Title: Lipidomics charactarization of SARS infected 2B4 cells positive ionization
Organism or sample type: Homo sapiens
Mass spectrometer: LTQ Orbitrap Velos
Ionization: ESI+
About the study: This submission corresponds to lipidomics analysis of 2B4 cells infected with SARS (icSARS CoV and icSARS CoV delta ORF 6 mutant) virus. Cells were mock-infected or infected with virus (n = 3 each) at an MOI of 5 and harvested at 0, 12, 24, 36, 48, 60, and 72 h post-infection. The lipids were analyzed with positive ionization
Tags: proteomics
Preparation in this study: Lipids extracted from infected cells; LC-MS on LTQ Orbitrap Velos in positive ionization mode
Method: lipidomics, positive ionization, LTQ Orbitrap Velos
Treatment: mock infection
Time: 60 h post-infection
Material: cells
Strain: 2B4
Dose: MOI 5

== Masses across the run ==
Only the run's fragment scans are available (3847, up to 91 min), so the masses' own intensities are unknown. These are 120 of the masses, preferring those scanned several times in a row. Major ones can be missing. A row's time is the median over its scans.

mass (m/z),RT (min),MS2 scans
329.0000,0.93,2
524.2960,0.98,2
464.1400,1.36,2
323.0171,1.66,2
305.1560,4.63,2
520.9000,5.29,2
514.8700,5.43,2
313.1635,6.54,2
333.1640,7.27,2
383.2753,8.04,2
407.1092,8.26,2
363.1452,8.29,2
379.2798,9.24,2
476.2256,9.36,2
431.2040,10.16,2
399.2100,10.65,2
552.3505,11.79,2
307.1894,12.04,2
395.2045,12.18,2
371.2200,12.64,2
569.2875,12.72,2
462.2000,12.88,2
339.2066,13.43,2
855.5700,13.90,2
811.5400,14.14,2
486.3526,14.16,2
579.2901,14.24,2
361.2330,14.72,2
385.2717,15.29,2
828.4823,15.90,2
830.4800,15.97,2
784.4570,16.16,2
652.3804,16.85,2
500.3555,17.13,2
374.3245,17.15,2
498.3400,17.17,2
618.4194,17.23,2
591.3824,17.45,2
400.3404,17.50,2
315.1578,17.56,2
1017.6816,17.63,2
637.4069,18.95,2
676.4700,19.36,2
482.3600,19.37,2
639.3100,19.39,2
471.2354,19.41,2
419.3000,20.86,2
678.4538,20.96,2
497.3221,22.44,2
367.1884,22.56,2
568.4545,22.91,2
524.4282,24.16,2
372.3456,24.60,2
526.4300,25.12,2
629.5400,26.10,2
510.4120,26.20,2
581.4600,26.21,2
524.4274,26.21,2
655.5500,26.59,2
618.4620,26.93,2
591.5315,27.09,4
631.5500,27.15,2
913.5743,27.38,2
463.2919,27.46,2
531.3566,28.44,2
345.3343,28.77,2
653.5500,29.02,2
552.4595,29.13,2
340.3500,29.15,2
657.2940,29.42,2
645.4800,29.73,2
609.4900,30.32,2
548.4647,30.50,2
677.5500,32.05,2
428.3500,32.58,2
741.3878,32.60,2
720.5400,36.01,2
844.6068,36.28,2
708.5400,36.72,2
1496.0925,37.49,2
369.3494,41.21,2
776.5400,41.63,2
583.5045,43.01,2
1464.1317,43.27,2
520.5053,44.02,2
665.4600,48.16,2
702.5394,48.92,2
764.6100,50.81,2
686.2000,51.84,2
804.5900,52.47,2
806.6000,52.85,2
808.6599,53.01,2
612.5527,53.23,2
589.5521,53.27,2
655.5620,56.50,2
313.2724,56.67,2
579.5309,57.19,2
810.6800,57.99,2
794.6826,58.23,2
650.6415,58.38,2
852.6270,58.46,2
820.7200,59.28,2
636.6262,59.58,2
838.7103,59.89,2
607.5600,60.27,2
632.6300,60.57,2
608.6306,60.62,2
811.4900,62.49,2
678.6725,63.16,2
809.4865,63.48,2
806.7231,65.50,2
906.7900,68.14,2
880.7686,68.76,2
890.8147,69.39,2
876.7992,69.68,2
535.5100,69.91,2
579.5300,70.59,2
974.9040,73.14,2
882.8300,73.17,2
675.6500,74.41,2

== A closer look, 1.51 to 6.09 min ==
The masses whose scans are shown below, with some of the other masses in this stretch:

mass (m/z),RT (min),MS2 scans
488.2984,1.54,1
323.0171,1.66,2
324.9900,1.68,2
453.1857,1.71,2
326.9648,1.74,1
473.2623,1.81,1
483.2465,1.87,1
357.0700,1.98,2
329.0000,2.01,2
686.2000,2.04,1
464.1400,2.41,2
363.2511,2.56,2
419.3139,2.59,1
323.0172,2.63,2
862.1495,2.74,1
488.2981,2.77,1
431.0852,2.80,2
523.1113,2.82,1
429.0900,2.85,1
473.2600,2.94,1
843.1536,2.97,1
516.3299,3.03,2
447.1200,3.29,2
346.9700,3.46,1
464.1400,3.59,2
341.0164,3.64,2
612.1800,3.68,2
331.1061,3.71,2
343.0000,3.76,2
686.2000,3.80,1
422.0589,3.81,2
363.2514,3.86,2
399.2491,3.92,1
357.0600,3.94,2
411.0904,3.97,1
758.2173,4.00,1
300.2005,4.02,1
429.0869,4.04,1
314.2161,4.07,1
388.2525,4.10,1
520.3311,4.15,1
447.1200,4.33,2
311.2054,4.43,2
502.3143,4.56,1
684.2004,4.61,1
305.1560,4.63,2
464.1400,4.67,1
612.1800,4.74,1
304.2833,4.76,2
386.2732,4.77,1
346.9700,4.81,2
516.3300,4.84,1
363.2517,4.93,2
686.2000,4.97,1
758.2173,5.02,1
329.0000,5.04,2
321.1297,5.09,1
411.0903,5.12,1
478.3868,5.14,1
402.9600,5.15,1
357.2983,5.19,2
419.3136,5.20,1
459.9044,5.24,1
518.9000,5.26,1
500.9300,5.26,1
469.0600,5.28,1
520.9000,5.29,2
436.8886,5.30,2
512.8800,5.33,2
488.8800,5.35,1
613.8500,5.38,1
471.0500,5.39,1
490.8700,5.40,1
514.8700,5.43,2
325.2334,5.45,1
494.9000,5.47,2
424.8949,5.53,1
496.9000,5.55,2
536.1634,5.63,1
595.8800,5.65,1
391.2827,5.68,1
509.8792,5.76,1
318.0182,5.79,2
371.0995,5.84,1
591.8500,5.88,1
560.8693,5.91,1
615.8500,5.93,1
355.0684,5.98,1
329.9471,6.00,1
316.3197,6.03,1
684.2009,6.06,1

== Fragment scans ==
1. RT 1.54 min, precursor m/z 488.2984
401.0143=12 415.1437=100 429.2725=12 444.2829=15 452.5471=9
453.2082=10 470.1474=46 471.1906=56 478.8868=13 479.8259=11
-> Tentative composition C28H42NO6+. A better scan would help confirm this. Some main peaks are unassigned, so the spectrum may be mixed.

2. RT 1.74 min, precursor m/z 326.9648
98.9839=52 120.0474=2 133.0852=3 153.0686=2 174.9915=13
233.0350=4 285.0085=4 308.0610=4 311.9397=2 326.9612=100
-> No confident match or formula.

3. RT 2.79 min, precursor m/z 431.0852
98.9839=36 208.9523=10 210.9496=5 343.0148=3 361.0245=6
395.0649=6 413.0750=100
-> Candidate ion formulas, none certain: C15H21N4O7P2+ 0.09. Neutral losses: H2O to 413.0750.

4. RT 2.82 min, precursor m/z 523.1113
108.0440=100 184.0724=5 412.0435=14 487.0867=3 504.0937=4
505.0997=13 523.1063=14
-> Candidate ion formulas, none certain: C29H19N2O8+ 0.62. The first would be C29H18N2O8 as [M+H]+. If C29H19N2O8+: assigned ions: 505.0997 C29H17N2O7+, 108.0440 C6H6NO+. Neutral losses: H2O to 505.0997.

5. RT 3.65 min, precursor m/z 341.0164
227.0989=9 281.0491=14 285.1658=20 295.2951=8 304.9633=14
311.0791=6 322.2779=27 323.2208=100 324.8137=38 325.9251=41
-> Reads as inorganic or metal-containing ion. A better scan would help confirm this. Confidence 0.78.

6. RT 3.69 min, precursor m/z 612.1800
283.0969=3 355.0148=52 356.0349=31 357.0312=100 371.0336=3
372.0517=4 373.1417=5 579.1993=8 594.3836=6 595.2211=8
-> Reads as siloxane background ion. A better scan would help confirm this. Confidence 0.93.

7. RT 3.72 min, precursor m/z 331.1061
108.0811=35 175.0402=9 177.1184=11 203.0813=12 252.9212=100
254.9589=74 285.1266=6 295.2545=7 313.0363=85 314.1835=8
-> Tentative composition C20H15N2O3+. A better scan would help confirm this. Some main peaks are unassigned, so the spectrum may be mixed.

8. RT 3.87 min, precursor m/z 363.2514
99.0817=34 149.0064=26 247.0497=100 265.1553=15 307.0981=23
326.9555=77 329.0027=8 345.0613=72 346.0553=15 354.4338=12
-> Tentative composition C22H35O4+. Some main peaks are unassigned, so the spectrum may be mixed.

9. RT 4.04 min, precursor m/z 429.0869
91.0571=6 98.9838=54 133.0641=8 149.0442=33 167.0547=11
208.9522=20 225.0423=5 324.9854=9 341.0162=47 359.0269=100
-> Reads as siloxane background ion. Confidence 0.95.

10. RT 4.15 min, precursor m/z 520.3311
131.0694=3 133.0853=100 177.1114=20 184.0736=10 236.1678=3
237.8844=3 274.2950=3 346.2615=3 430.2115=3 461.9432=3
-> [M+NH4]+ of C22H46O12, probably undecaethylene glycol, OCCOCCOCCOCCOCCOCCOCCOCCOCCOCCOCCO. Confidence 0.85. Class: Organooxygen compounds.
Chance of each structure for C22H46O12 [M+NH4]+:
  undecaethylene glycol, OCCOCCOCCOCCOCCOCCOCCOCCOCCOCCOCCO, p=0.85
  not listed, p=0.15
Assigned peaks:
  133.0853 C6H13O3+ from *CCOCCOCCO
  177.1114 C8H17O4+ from *CCOCCOCCOCCO

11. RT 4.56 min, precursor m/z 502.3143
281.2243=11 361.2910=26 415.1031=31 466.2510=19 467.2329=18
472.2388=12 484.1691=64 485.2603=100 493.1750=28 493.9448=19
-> Tentative composition C29H44NO6+. A better scan would help confirm this. Some main peaks are unassigned, so the spectrum may be mixed.

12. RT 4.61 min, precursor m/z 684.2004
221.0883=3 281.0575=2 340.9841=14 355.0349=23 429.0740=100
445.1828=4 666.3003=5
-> Reads as siloxane background ion. A better scan would help confirm this. Confidence 0.93.

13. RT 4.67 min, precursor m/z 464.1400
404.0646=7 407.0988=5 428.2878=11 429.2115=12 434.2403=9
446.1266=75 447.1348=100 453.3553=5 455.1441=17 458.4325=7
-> Candidate ion formulas, none certain: C19H30NO8S2+ 0.11.

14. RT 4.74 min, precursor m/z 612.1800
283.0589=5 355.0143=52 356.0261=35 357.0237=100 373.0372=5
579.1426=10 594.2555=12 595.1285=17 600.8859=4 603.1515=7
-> Reads as siloxane background ion. A better scan would help confirm this. Confidence 0.88.

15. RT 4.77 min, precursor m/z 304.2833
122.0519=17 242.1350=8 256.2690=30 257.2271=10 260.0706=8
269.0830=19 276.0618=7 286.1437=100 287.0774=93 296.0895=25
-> The ion is C17H38NO3+. A better scan would help confirm this. Some main peaks are unassigned, so the spectrum may be mixed.

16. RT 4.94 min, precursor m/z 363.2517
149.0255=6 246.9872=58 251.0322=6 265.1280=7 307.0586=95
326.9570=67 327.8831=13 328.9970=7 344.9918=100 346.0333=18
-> Tentative composition C22H35O4+. A better scan would help confirm this. Some main peaks are unassigned, so the spectrum may be mixed.

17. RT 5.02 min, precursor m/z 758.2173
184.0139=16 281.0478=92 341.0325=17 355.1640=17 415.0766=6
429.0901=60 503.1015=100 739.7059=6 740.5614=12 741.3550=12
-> Reads as siloxane background ion. A better scan would help confirm this. Confidence 0.93.

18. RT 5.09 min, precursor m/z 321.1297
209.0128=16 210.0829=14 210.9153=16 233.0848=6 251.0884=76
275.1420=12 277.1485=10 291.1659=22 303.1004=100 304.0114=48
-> Tentative composition C15H22NaO6+. A better scan would help confirm this. Some main peaks are unassigned, so the spectrum may be mixed.

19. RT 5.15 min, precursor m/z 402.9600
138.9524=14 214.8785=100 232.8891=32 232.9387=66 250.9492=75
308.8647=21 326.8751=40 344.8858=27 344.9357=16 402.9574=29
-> Reads as inorganic or metal-containing ion. Confidence 0.80.

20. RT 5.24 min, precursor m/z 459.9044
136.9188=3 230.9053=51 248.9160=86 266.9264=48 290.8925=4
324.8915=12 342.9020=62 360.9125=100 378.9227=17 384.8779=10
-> Reads as inorganic or metal-containing ion. Confidence 0.80.

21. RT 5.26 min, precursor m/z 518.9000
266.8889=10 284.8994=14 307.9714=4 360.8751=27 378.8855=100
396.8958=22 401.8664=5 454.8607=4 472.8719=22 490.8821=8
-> Reads as inorganic or metal-containing ion. Confidence 0.80.

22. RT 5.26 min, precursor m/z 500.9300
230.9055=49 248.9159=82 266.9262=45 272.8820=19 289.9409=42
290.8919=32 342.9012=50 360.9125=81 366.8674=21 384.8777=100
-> Reads as inorganic or metal-containing ion. Confidence 0.80.

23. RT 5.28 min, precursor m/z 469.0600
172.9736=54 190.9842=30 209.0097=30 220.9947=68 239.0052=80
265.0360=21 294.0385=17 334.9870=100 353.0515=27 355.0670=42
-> Reads as metal adduct ion. Confidence 0.51.

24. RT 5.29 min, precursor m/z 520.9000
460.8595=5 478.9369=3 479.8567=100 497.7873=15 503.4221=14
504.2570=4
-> Reads as inorganic or metal-containing ion. A better scan would help confirm this. Confidence 0.75.

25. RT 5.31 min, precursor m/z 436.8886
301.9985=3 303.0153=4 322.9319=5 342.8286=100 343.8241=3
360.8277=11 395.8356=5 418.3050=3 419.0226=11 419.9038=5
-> Reads as inorganic or metal-containing ion. A better scan would help confirm this. Confidence 0.78.

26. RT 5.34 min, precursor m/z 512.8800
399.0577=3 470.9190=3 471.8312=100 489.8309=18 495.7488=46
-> Reads as inorganic or metal-containing ion. Confidence 0.65.

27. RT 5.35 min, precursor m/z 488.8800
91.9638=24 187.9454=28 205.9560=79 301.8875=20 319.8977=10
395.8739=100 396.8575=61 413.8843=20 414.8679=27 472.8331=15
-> Reads as inorganic or metal-containing ion. Confidence 0.80.

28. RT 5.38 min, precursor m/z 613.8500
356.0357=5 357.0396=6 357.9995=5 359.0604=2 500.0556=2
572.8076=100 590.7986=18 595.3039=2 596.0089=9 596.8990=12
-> Reads as inorganic or metal-containing ion. A better scan would help confirm this. Confidence 0.78.

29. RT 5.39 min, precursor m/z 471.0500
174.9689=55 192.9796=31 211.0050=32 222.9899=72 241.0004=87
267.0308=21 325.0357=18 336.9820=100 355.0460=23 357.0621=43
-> Candidate ion formulas, none certain: C18H19N2O9S2+ 0.17.

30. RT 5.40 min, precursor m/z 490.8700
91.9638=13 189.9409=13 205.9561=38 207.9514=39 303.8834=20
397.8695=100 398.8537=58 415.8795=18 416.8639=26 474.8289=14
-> Reads as inorganic or metal-containing ion. Confidence 0.80.

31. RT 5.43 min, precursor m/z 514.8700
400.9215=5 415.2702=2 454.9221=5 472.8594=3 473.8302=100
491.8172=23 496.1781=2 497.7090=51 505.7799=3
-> Reads as inorganic or metal-containing ion. A better scan would help confirm this. Confidence 0.78.

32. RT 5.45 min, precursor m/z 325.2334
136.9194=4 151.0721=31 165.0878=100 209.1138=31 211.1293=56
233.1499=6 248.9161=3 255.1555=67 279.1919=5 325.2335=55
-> Candidate ion formulas, none certain: C17H34NaO4+ 0.21.

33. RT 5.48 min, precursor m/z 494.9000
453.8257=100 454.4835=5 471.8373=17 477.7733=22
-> Reads as inorganic or metal-containing ion. A better scan would help confirm this. Confidence 0.78.

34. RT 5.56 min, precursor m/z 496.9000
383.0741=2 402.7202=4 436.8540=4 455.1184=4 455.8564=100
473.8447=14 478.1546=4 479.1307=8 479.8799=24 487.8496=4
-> Reads as inorganic or metal-containing ion. Confidence 0.80.

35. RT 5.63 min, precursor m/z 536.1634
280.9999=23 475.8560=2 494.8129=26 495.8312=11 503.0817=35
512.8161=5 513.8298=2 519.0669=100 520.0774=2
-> Reads as siloxane background ion. A better scan would help confirm this. Confidence 0.93.

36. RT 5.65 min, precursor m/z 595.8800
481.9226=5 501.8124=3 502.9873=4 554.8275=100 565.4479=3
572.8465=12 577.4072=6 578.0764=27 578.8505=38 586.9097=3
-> Reads as inorganic or metal-containing ion. A better scan would help confirm this. Confidence 0.78.

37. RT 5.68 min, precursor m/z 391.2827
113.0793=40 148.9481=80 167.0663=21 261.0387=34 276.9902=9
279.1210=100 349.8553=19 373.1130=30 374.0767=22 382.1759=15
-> Tentative composition C24H39O4+. A better scan would help confirm this. Some main peaks are unassigned, so the spectrum may be mixed.

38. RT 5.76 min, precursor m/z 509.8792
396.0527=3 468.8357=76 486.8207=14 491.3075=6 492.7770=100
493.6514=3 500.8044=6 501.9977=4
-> Reads as inorganic or metal-containing ion. Confidence 0.80.

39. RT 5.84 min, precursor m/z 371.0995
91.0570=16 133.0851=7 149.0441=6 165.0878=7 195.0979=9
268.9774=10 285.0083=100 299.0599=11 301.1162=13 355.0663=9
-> Reads as siloxane background ion. A better scan would help confirm this. Confidence 0.93.

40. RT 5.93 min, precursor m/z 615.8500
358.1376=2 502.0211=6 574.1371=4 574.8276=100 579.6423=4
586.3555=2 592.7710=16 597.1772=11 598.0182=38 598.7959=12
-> Reads as inorganic or metal-containing ion. A better scan would help confirm this. Confidence 0.78.

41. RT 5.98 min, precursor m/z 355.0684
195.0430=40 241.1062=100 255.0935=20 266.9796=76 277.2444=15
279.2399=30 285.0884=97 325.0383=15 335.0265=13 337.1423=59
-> Reads as siloxane background ion. A better scan would help confirm this. Confidence 0.93.

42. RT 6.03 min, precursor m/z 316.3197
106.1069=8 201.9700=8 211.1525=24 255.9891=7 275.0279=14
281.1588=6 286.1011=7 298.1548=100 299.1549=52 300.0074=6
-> Tentative composition C19H42NO2+. Some main peaks are unassigned, so the spectrum may be mixed.

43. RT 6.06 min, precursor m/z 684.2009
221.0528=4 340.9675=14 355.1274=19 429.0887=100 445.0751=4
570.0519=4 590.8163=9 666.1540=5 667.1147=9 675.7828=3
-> Reads as siloxane background ion. A better scan would help confirm this. Confidence 0.93.

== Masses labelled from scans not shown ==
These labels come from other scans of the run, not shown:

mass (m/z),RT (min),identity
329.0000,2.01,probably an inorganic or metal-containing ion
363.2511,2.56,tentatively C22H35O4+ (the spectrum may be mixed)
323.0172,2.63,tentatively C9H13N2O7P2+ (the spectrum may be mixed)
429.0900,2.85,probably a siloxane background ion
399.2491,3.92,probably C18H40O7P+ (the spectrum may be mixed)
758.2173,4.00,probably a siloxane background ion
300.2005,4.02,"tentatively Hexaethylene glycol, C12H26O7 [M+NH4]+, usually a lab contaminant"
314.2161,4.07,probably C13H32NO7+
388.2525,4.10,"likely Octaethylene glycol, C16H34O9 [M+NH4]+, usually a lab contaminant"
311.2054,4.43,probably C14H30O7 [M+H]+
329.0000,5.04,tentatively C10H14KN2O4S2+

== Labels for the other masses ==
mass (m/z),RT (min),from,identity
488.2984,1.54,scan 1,tentatively C28H42NO6+ (the spectrum may be mixed)
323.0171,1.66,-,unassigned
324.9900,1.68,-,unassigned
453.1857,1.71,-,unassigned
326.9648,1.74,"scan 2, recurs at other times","unassigned (perhaps background, or a peak's tail)"
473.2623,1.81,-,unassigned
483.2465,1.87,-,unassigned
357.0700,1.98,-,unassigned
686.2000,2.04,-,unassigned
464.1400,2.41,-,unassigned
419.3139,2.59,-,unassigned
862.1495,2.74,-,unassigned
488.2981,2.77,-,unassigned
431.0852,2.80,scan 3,unassigned
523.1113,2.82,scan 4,unassigned
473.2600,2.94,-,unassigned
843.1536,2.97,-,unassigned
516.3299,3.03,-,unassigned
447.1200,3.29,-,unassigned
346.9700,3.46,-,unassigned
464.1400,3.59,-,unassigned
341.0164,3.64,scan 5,probably an inorganic or metal-containing ion
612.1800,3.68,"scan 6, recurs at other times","probably a siloxane background ion (perhaps background, or a peak's tail)"
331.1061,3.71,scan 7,tentatively C20H15N2O3+ (the spectrum may be mixed)
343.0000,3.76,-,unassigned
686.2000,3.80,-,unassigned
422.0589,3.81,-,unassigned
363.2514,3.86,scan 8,tentatively C22H35O4+ (the spectrum may be mixed)
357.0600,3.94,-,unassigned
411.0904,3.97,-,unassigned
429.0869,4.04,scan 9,probably a siloxane background ion
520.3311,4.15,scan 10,"likely undecaethylene glycol, C22H46O12 [M+NH4]+, usually a lab contaminant"
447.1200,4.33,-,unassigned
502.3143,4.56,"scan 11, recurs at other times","tentatively C29H44NO6+ (the spectrum may be mixed) (perhaps background, or a peak's tail)"
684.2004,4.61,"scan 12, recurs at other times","probably a siloxane background ion (perhaps background, or a peak's tail)"
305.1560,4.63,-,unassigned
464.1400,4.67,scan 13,unassigned
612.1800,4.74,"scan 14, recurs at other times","probably a siloxane background ion (perhaps background, or a peak's tail)"
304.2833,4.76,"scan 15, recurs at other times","probably C17H38NO3+ (the spectrum may be mixed) (perhaps background, or a peak's tail)"
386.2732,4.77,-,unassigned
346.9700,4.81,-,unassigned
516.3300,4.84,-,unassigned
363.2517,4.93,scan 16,tentatively C22H35O4+ (the spectrum may be mixed)
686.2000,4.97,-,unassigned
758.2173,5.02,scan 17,probably a siloxane background ion
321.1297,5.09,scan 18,tentatively C15H22NaO6+ (the spectrum may be mixed)
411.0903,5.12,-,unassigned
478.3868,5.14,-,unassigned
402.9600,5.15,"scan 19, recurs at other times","probably an inorganic or metal-containing ion (perhaps background, or a peak's tail)"
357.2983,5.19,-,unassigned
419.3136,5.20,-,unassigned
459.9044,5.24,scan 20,probably an inorganic or metal-containing ion
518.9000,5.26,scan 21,probably an inorganic or metal-containing ion
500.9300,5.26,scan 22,probably an inorganic or metal-containing ion
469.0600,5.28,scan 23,probably a metal adduct ion
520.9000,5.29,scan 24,probably an inorganic or metal-containing ion
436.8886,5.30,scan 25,probably an inorganic or metal-containing ion
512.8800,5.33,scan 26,probably an inorganic or metal-containing ion
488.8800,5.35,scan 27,probably an inorganic or metal-containing ion
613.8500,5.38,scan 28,probably an inorganic or metal-containing ion
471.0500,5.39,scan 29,unassigned
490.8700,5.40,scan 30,probably an inorganic or metal-containing ion
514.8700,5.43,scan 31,probably an inorganic or metal-containing ion
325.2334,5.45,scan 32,unassigned
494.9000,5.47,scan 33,probably an inorganic or metal-containing ion
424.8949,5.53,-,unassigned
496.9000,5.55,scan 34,probably an inorganic or metal-containing ion
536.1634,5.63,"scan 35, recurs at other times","probably a siloxane background ion (perhaps background, or a peak's tail)"
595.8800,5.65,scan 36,probably an inorganic or metal-containing ion
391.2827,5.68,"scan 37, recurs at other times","tentatively C24H39O4+ (the spectrum may be mixed) (perhaps background, or a peak's tail)"
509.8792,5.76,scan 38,probably an inorganic or metal-containing ion
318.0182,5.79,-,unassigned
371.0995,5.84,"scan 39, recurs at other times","probably a siloxane background ion (perhaps background, or a peak's tail)"
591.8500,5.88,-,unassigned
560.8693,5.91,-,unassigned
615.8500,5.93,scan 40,probably an inorganic or metal-containing ion
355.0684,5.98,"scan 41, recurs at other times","probably a siloxane background ion (perhaps background, or a peak's tail)"
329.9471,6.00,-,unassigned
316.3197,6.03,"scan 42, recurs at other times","tentatively C19H42NO2+ (the spectrum may be mixed) (perhaps background, or a peak's tail)"
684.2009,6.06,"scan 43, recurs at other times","probably a siloxane background ion (perhaps background, or a peak's tail)"